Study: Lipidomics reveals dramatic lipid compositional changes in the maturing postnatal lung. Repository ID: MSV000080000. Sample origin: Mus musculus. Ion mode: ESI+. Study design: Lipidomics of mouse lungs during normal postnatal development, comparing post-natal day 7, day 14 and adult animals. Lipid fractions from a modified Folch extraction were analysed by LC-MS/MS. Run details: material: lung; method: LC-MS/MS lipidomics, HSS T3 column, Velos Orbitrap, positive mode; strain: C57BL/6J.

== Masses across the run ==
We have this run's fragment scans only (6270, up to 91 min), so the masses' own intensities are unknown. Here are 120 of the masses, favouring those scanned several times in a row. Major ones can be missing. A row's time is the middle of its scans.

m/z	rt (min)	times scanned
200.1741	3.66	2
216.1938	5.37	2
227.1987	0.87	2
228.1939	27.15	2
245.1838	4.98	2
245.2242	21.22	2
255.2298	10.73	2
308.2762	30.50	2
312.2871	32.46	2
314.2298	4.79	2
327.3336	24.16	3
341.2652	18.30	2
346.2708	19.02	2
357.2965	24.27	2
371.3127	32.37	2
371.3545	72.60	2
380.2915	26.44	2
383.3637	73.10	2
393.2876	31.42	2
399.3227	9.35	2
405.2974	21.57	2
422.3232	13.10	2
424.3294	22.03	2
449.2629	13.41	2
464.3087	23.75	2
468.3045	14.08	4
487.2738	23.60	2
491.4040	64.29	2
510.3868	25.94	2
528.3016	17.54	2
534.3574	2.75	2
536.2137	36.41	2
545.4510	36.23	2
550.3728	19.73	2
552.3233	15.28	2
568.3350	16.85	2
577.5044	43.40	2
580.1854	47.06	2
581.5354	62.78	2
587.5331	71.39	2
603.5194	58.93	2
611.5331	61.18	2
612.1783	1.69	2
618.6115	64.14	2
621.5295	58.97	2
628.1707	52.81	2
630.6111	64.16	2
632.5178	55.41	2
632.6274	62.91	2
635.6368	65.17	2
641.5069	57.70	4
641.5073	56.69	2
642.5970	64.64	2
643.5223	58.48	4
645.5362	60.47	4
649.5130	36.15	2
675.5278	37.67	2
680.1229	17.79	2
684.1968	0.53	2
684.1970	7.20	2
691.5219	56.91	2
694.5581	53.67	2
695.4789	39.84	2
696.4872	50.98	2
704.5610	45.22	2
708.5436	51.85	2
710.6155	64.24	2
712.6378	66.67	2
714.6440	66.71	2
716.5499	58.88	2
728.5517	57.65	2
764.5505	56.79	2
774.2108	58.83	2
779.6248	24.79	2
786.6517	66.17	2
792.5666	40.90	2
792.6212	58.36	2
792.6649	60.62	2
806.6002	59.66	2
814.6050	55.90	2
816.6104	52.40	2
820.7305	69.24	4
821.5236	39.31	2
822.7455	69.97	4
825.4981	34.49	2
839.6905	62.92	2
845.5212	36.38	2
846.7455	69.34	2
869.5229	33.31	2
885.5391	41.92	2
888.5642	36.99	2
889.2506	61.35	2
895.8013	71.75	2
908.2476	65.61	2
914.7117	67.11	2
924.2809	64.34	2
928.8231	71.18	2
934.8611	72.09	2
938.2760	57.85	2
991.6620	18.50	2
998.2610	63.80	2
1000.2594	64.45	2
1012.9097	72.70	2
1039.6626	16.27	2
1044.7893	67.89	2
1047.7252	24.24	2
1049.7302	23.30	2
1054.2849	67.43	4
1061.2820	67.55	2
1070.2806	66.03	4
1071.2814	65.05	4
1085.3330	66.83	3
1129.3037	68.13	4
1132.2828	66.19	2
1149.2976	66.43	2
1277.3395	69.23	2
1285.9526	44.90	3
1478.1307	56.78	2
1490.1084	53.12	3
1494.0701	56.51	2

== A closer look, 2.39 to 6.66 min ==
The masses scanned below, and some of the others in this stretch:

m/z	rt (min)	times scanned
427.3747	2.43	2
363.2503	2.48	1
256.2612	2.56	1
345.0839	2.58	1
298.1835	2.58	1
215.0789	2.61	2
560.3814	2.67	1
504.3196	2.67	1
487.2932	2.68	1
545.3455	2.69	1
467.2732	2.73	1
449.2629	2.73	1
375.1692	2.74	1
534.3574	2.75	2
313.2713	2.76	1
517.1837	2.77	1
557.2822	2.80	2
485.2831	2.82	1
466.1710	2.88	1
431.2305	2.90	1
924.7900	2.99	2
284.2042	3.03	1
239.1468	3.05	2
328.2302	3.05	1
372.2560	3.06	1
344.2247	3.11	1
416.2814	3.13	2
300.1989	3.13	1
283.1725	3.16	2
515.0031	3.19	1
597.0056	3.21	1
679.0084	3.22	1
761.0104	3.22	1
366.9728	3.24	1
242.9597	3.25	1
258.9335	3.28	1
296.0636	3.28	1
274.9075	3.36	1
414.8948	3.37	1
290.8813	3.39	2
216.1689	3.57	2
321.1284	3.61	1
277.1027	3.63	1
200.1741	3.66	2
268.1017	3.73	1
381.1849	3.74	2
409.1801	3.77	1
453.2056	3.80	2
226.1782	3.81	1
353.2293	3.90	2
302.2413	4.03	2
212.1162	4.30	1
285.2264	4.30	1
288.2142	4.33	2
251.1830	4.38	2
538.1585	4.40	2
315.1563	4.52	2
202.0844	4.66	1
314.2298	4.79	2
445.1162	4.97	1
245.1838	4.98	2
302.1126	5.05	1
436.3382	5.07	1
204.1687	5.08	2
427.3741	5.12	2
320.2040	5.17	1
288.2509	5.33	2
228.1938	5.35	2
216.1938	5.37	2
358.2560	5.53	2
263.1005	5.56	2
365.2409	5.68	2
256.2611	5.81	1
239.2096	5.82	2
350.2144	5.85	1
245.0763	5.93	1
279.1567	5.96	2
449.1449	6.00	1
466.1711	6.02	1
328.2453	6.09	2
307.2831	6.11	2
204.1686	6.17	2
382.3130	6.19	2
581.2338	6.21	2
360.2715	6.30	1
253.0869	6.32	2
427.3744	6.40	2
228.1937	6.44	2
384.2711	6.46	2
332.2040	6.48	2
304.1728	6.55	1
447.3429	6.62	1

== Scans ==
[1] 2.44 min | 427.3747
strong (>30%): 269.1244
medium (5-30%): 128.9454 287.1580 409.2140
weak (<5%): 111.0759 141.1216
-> The ion is C26H51O4+. A better scan would help confirm this. Some main peaks are unassigned, so the spectrum may be mixed.

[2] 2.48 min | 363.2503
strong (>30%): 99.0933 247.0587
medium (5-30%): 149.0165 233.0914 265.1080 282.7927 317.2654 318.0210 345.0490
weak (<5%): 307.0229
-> Tentative composition C22H35O4+. A better scan would help confirm this. Some main peaks are unassigned, so the spectrum may be mixed.

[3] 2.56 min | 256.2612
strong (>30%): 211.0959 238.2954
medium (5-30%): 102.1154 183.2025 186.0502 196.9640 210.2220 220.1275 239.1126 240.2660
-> Tentative composition C16H34NO+. Some main peaks are unassigned, so the spectrum may be mixed.

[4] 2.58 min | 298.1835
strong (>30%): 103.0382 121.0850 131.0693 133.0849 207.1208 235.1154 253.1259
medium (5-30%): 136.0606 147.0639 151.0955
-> Ion C12H28NO7+, likely [M+NH4]+ of C12H24O7; structure open. Class: Carboxylic acids and derivatives.
Assigned peaks:
  103.0382: C4H7O3+
  121.0850: C5H13O3+ (loss of C7H15NO4)
  131.0693: C6H11O3+
  133.0849: C6H13O3+ (loss of C6H15NO4)
  147.0639: C6H11O4+
  151.0955: C6H15O4+ (loss of C6H13NO3)
  207.1208: C9H19O5+ (loss of C3H9NO2)
  235.1154: C10H19O6+
  253.1259: C10H21O7+ (loss of C2H7N)
Candidates for C12H24O7 [M+NH4]+, with the chance of each:
  CCOC(=O)COCCOCCOCCOCCO 48%
  something else 52%

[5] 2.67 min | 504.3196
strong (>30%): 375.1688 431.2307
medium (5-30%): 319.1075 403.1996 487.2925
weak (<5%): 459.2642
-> Tentative composition C29H47NO4P+.
Assigned peaks:
  319.1075: C17H20O4P+ (loss of C12H27N)
  375.1688: C21H28O4P+ (loss of C8H19N)
  403.1996: C23H32O4P+ (loss of C6H15N)
  431.2307: C25H36O4P+ (loss of C4H11N)
  487.2925: C29H44O4P+ (loss of NH3)
Candidates for C29H43O4P [M+NH4]+, with the chance of each:
  CC(C)(C)c1cc2c(c(C(C)(C)C)c1)OP(=O)(O)Oc1c(cc(C(C)(C)C)cc1C(C)(C)C)C2 29%
  something else 71%

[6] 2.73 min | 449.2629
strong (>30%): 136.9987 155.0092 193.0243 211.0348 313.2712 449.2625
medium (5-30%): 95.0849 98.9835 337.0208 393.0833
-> Candidate ion formulas, none certain: C22H42O7P+ 0.21. By mass alone: 95.0849 C7H11+.

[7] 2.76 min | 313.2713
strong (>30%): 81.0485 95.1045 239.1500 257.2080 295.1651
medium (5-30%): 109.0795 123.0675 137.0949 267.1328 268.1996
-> Tentative composition C19H37O3+. Some main peaks are unassigned, so the spectrum may be mixed.

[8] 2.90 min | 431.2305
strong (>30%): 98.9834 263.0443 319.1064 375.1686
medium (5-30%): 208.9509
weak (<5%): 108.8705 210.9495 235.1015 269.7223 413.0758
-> Candidate ion formulas, none certain: C25H36O4P+ 0.54. The first would be C25H35O4P as [M+H]+. If C25H36O4P+: fragment formulas: 375.1686 C21H28O4P+, 319.1064 C17H20O4P+, 263.0443 C13H12O4P+, 98.9834 H4O4P+. Losses from the precursor: C4H8 to 375.1686.

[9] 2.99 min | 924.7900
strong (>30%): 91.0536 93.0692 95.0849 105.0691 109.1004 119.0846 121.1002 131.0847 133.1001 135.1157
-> Ion C59H106NO6+, likely [M+NH4]+ of C59H102O6; structure open. Class: Glycerolipids.
Assigned peaks:
  91.0536: C7H7+
  93.0692: C7H9+
  95.0849: C7H11+
  105.0691: C8H9+
  109.1004: C8H13+
  119.0846: C9H11+
  121.1002: C9H13+
  131.0847: C10H11+
  133.1001: C10H13+
  135.1157: C10H15+

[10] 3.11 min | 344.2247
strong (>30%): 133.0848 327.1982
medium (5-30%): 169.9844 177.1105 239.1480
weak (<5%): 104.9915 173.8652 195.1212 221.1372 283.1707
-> Best structure, with high confidence: heptaethylene glycol, OCCOCCOCCOCCOCCOCCOCCO (C14H30O8, [M+NH4]+). Class: Organooxygen compounds.
Assigned peaks:
  133.0848: C6H13O3+ from *CCOCCOCCO
  177.1105: C8H17O4+ from *CCOCCOCCOCCO
  239.1480: C10H23O6+ from *OCCOCCOCCOCCOCCO
  327.1982: C14H31O8+ (loss of NH3)
Candidates for C14H30O8 [M+NH4]+, with the chance of each:
  heptaethylene glycol, OCCOCCOCCOCCOCCOCCOCCO 99%
  something else 1%

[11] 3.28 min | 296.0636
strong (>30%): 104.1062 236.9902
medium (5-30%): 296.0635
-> Tentative composition C8H20KNO6P+.
Assigned peaks:
  104.1062: C5H14NO+ (loss of C3H6KO5P)
  236.9902: C5H11KO6P+ (loss of C3H9N)
  296.0635: C8H20KNO6P+ precursor
Candidates for C8H20NO6P [M+K]+, with the chance of each:
  Glycero-3-phosphocholine, C[N+](C)(C)CCOP(=O)([O-])OCC(O)CO 48%
  something else 52%

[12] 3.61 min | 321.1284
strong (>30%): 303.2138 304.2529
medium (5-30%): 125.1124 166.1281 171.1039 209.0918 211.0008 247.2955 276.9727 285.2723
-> Not annotated.

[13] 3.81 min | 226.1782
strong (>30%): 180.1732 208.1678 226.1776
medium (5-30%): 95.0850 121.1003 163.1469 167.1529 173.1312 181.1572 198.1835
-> The ion is C13H24NO2+.
Assigned peaks:
  95.0850: C7H11+ (loss of C6H13NO2)
  121.1003: C9H13+ (loss of C4H11NO2)
  163.1469: C12H19+ (loss of CH5NO2)
  173.1312: C13H17+ (loss of 2 H2O + NH3)
  180.1732: C12H22N+ (loss of CH2O2)
  181.1572: C12H21O+ (loss of CH3NO)
  198.1835: C12H24NO+ (loss of CO)
  208.1678: C13H22NO+ (loss of H2O)
  226.1776: C13H24NO2+ precursor

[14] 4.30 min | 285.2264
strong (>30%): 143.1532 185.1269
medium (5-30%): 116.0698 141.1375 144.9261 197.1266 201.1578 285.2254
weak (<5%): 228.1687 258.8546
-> Candidate ion formulas, none certain: C14H29N4O2+ 0.08. By mass alone: 143.1532 C8H19N2+, 141.1375 C8H17N2+, 116.0698 C5H10NO2+.

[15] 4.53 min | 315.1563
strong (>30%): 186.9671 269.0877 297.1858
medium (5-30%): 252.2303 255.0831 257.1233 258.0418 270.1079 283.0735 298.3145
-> The ion is C19H23O4+. A better scan would help confirm this. Some main peaks are unassigned, so the spectrum may be mixed.

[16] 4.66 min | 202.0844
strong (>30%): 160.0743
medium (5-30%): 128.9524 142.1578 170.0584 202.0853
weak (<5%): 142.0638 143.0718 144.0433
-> The ion is C12H12NO2+. Class: Indoles and derivatives.
Assigned peaks:
  160.0743: C10H10NO+ (loss of C2H2O)
  170.0584: C11H8NO+ (loss of CH4O)
  202.0853: C12H12NO2+ precursor

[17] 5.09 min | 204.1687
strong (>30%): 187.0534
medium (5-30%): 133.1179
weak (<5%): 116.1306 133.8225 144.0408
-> The ion is C9H22N3O2+. A better scan would help confirm this. Some main peaks are unassigned, so the spectrum may be mixed.

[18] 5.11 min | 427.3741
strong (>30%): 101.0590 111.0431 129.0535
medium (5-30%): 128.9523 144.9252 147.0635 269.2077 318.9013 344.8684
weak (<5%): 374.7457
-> Ion C26H51O4+, likely [M+H]+ of C26H50O4; structure open. Class: Fatty Acyls.
Assigned peaks:
  101.0590: C5H9O2+
  111.0431: C6H7O2+
  129.0535: C6H9O3+
  147.0635: C6H11O4+
Candidates for C26H50O4 [M+H]+, with the chance of each:
  bis(8-methylnonyl) hexanedioate, CC(C)CCCCCCCOC(=O)CCCCC(=O)OCCCCCCCC(C)C 21%
  didecyl hexanedioate, CCCCCCCCCCOC(=O)CCCCC(=O)OCCCCCCCCCC 8%
  bis(5-methyl-2-propan-2-ylhexyl) hexanedioate, CC(C)CCC(COC(=O)CCCCC(=O)OCC(CCC(C)C)C(C)C)C(C)C 3%
  something else 68%

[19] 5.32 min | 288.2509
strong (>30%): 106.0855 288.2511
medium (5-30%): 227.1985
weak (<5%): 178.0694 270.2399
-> Likely Lauryl diethanolamide, CCCCCCCCCCCC(=O)N(CCO)CCO or a close isomer (C16H33NO3, [M+H]+). Class: Fatty Acyls.
Assigned peaks:
  106.0855: C4H12NO2+ (loss of C12H22O)
  227.1985: C14H27O2+ (loss of C2H7NO)
  270.2399: C16H32NO2+ (loss of H2O)
  288.2511: C16H34NO3+ precursor
Candidates for C16H33NO3 [M+H]+, with the chance of each:
  Lauryl diethanolamide, CCCCCCCCCCCC(=O)N(CCO)CCO 43%
  something else 57%

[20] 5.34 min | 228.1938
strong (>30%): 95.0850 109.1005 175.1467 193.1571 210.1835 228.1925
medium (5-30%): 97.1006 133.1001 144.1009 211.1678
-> The ion is C13H26NO2+.
Assigned peaks:
  95.0850: C7H11+ (loss of C6H15NO2)
  97.1006: C7H13+ (loss of C6H13NO2)
  109.1005: C8H13+ (loss of C5H13NO2)
  133.1001: C10H13+
  144.1009: C7H14NO2+ (loss of C6H12)
  175.1467: C13H19+ (loss of 2 H2O + NH3)
  193.1571: C13H21O+ (loss of H2O + NH3)
  210.1835: C13H24NO+ (loss of H2O)
  211.1678: C13H23O2+ (loss of NH3)
  228.1925: C13H26NO2+ precursor

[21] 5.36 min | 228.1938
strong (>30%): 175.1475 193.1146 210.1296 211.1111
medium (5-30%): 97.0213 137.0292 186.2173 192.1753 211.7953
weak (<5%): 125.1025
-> Tentative composition C13H26NO2+. Some main peaks are unassigned, so the spectrum may be mixed.

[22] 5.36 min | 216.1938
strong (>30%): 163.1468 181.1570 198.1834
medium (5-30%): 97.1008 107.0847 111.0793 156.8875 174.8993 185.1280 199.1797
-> The ion is C12H26NO2+.
Assigned peaks:
  97.1008: C7H13+ (loss of C5H13NO2)
  107.0847: C8H11+
  111.0793: C7H11O+
  163.1468: C12H19+ (loss of 2 H2O + NH3)
  181.1570: C12H21O+ (loss of H2O + NH3)
  198.1834: C12H24NO+ (loss of H2O)

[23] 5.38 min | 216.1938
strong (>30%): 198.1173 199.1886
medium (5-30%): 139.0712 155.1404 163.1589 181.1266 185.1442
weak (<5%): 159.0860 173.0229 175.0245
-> Tentative composition C12H26NO2+. Some main peaks are unassigned, so the spectrum may be mixed.

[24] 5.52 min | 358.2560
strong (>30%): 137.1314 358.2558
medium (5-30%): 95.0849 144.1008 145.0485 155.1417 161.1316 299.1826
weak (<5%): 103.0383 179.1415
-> Ion C19H36NO5+, likely [M+H]+ of C19H35NO5; structure open.
Assigned peaks:
  95.0849: C7H11+
  103.0383: C4H7O3+
  137.1314: C10H17+
  144.1008: C7H14NO2+
  145.0485: C6H9O4+
  155.1417: C10H19O+
  161.1316: C12H17+
  179.1415: C12H19O+ (loss of C7H17NO4)
  299.1826: C16H27O5+ (loss of C3H9N)
  358.2558: C19H36NO5+ precursor

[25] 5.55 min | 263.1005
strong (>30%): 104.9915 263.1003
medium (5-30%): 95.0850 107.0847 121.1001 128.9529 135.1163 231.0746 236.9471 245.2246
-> Losses from the precursor: CH4O to 231.0746. By mass alone: 121.1001 C9H13+, 107.0847 C8H11+, 95.0850 C7H11+.

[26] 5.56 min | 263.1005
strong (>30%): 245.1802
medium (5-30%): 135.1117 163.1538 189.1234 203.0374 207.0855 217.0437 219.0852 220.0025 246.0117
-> By mass alone: 135.1117 C5H15N2O2+.

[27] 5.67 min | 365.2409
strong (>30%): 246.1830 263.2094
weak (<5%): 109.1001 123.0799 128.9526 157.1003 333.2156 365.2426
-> Candidate ion formulas, none certain: C20H33N2O4+ 0.47.

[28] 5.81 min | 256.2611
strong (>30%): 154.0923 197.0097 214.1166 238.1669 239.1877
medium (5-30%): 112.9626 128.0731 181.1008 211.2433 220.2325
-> Tentative composition C16H34NO+. Some main peaks are unassigned, so the spectrum may be mixed.

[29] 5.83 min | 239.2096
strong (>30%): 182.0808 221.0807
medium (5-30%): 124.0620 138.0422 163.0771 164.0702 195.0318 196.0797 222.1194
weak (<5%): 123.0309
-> The ion is C14H27N2O+. A better scan would help confirm this. Some main peaks are unassigned, so the spectrum may be mixed.

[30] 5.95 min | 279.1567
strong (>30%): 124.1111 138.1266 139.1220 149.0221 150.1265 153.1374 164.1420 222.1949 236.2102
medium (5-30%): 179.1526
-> Tentative composition C16H23O4+.

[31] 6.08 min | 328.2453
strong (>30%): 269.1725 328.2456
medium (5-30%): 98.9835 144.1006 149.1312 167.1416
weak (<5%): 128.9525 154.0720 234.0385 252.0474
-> Ion C18H34NO4+, likely [M+H]+ of C18H33NO4; structure open. Class: Fatty Acyls.
Assigned peaks:
  144.1006: C7H14NO2+ (loss of C11H20O2)
  149.1312: C11H17+ (loss of C7H17NO4)
  167.1416: C11H19O+ (loss of C7H15NO3)
  269.1725: C15H25O4+ (loss of C3H9N)
  328.2456: C18H34NO4+ precursor

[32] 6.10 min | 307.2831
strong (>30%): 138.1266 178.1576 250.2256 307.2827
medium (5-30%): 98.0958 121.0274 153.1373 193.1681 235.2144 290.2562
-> Ion C18H35N4+, likely [M+H]+ of C18H34N4; structure open.
Assigned peaks:
  98.0958: C6H12N+
  138.1266: C9H16N+ (loss of C9H19N3)
  153.1373: C9H17N2+ (loss of C9H18N2)
  178.1576: C12H20N+ (loss of C6H15N3)
  193.1681: C12H21N2+ (loss of C6H14N2)
  235.2144: C15H27N2+ (loss of C3H8N2)
  250.2256: C15H28N3+ (loss of C3H7N)
  290.2562: C18H32N3+ (loss of NH3)
  307.2827: C18H35N4+ precursor
Candidates for C18H34N4 [M+H]+, with the chance of each:
  CC1(C)CC(=NN=C2CC(C)(C)NC(C)(C)C2)CC(C)(C)N1 22%
  CCC1CC(=NN=C2CC(C)(C)NC(C)(C)C2)CC(C)(C)N1 9%
  something else 69%

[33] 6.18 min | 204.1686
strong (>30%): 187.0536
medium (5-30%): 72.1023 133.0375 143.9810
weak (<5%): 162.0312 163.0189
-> The ion is C9H22N3O2+. A better scan would help confirm this. Some main peaks are unassigned, so the spectrum may be mixed.

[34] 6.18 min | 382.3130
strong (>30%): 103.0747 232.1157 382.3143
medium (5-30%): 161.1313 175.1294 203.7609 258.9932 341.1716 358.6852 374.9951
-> By mass alone: 161.1313 C12H17+, 103.0747 C5H11O2+.

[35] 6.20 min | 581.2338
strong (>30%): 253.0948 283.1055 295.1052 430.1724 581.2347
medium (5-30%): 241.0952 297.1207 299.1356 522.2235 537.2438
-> Ion C33H33N4O6+, likely [M+H]+ of C33H32N4O6; structure open. Class: Tetrapyrroles and derivatives.
Assigned peaks:
  241.0952: C14H13N2O2+
  253.0948: C15H13N2O2+
  283.1055: C16H15N2O3+
  295.1052: C17H15N2O3+
  297.1207: C17H17N2O3+
  430.1724: C25H24N3O4+ (loss of C8H9NO2)
  581.2347: C33H33N4O6+ precursor
Candidates for C33H32N4O6 [M+H]+, with the chance of each:
  C#CC1=C(C)C(=O)NC1=Cc1[nH]c(C=C2N=C(C=C3NC(=O)C(C=C)=C3C)C(C)=C2CCC(=O)O)c(CCC(=O)O)c1C (in silico) 7%
  C=CC1=C(C)C(=Cc2[nH]c(C=C3NC(=O)C(C=CC(=O)O)=C3C)c(C)c2C=C)N=C1C=C1NC(=O)C(CCC(=O)O)=C1C (in silico) 3%
  something else 90%

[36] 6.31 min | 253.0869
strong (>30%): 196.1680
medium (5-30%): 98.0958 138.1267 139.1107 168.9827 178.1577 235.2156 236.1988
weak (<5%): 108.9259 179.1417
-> By mass alone: 139.1107 C9H15O+.

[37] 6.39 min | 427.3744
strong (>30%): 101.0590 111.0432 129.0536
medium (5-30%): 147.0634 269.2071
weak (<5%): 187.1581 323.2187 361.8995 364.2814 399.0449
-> Ion C26H51O4+, likely [M+H]+ of C26H50O4; structure open. Class: Fatty Acyls.
Assigned peaks:
  101.0590: C5H9O2+
  111.0432: C6H7O2+
  129.0536: C6H9O3+
  147.0634: C6H11O4+
Candidates for C26H50O4 [M+H]+, with the chance of each:
  bis(8-methylnonyl) hexanedioate, CC(C)CCCCCCCOC(=O)CCCCC(=O)OCCCCCCCC(C)C 21%
  didecyl hexanedioate, CCCCCCCCCCOC(=O)CCCCC(=O)OCCCCCCCCCC 8%
  bis(5-methyl-2-propan-2-ylhexyl) hexanedioate, CC(C)CCC(COC(=O)CCCCC(=O)OCC(CCC(C)C)C(C)C)C(C)C 3%
  something else 68%

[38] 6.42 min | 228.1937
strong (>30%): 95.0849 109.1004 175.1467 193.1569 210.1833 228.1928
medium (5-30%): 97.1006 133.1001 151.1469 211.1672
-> The ion is C13H26NO2+. Class: Fatty Acyls.
Assigned peaks:
  95.0849: C7H11+ (loss of C6H15NO2)
  97.1006: C7H13+ (loss of C6H13NO2)
  109.1004: C8H13+ (loss of C5H13NO2)
  133.1001: C10H13+
  151.1469: C11H19+ (loss of C2H7NO2)
  175.1467: C13H19+ (loss of 2 H2O + NH3)
  193.1569: C13H21O+ (loss of H2O + NH3)
  210.1833: C13H24NO+ (loss of H2O)
  211.1672: C13H23O2+ (loss of NH3)
  228.1928: C13H26NO2+ precursor

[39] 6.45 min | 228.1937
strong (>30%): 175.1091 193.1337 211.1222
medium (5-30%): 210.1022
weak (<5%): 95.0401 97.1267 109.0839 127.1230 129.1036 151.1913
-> Tentative composition C13H26NO2+. Some main peaks are unassigned, so the spectrum may be mixed.

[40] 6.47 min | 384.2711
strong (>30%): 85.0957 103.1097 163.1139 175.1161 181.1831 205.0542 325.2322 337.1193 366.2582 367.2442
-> Tentative composition C21H38NO5+.

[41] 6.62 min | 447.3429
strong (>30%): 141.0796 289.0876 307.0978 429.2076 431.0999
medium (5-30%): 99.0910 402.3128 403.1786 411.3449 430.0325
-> Tentative composition C28H47O4+. A better scan would help confirm this. Some main peaks are unassigned, so the spectrum may be mixed.

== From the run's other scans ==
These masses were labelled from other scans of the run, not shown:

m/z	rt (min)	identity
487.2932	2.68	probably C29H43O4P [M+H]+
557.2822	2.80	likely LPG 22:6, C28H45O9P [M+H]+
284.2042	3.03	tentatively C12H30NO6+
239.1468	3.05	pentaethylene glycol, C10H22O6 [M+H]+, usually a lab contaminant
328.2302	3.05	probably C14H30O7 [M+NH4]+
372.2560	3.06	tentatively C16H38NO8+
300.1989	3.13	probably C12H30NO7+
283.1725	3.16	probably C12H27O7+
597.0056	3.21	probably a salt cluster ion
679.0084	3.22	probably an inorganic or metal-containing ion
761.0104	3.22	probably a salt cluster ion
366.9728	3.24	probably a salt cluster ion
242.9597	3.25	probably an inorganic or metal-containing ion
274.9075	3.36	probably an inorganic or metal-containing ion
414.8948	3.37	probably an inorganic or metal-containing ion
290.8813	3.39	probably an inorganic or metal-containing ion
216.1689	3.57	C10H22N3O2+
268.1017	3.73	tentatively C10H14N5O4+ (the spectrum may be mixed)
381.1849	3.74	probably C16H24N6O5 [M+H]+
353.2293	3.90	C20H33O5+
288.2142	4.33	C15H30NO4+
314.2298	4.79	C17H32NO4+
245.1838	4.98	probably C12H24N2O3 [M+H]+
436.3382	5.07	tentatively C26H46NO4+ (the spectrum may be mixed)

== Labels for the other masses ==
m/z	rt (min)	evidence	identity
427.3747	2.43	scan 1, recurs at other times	probably C26H51O4+ (the spectrum may be mixed) (perhaps background, or a peak's tail)
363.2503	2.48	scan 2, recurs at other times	tentatively C22H35O4+ (the spectrum may be mixed) (perhaps background, or a peak's tail)
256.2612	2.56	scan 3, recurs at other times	tentatively C16H34NO+ (the spectrum may be mixed) (perhaps background, or a peak's tail)
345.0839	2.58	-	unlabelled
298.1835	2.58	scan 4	probably C12H24O7 [M+NH4]+
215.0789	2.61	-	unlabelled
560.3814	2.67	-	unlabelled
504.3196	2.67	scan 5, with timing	probably [M+NH4]+ of the molecule that gives 487.2932 (C29H43O4P)
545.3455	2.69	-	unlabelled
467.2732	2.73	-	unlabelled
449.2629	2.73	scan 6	unlabelled
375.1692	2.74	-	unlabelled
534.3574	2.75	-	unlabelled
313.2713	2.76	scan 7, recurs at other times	tentatively C19H37O3+ (the spectrum may be mixed) (perhaps background, or a peak's tail)
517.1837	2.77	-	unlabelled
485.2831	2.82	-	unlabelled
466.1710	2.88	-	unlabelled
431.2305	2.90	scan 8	unlabelled
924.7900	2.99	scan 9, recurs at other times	probably C59H102O6 [M+NH4]+ (perhaps background, or a peak's tail)
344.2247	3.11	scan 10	heptaethylene glycol, C14H30O8 [M+NH4]+, usually a lab contaminant
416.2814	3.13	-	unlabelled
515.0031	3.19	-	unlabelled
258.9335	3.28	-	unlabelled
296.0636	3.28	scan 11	tentatively C8H20KNO6P+
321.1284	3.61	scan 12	unlabelled
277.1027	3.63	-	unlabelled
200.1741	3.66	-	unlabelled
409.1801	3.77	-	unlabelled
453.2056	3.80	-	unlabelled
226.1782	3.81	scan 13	C13H24NO2+
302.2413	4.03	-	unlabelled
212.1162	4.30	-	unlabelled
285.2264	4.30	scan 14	unlabelled
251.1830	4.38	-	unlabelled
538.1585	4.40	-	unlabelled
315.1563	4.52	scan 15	probably C19H23O4+ (the spectrum may be mixed)
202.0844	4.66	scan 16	C12H12NO2+
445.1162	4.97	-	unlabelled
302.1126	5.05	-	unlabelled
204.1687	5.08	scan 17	probably C9H22N3O2+ (the spectrum may be mixed)
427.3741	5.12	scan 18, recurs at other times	probably C26H50O4 [M+H]+ (perhaps background, or a peak's tail)
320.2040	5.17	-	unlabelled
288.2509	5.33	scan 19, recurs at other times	likely Lauryl diethanolamide or an isomer, C16H33NO3 [M+H]+, usually a lab contaminant (perhaps background, or a peak's tail)
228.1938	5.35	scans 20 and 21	C13H26NO2+
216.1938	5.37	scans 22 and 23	C12H26NO2+
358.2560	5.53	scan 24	probably C19H35NO5 [M+H]+
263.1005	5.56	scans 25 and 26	unlabelled
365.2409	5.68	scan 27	unlabelled
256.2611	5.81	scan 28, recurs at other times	tentatively C16H34NO+ (the spectrum may be mixed) (perhaps background, or a peak's tail)
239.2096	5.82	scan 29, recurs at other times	probably C14H27N2O+ (the spectrum may be mixed) (perhaps background, or a peak's tail)
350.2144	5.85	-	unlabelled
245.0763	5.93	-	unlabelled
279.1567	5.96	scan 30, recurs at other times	tentatively C16H23O4+ (perhaps background, or a peak's tail)
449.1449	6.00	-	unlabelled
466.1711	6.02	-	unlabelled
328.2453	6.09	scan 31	probably C18H33NO4 [M+H]+
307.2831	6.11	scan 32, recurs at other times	probably C18H34N4 [M+H]+ (perhaps background, or a peak's tail)
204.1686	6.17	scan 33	probably C9H22N3O2+ (the spectrum may be mixed)
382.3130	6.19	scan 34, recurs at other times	unlabelled (perhaps background, or a peak's tail)
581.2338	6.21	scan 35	probably C33H32N4O6 [M+H]+
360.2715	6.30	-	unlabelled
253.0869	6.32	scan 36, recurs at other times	unlabelled (perhaps background, or a peak's tail)
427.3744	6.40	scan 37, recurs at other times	probably C26H50O4 [M+H]+ (perhaps background, or a peak's tail)
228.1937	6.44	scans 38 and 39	C13H26NO2+
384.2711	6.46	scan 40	tentatively C21H38NO5+
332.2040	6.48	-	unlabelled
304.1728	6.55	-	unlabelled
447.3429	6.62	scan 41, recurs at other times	tentatively C28H47O4+ (the spectrum may be mixed) (perhaps background, or a peak's tail)

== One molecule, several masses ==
- At 2.68 min, 2 masses probably come from one molecule, C29H43O4P: 487.2932 [M+H]+ and 504.3196 [M+NH4]+.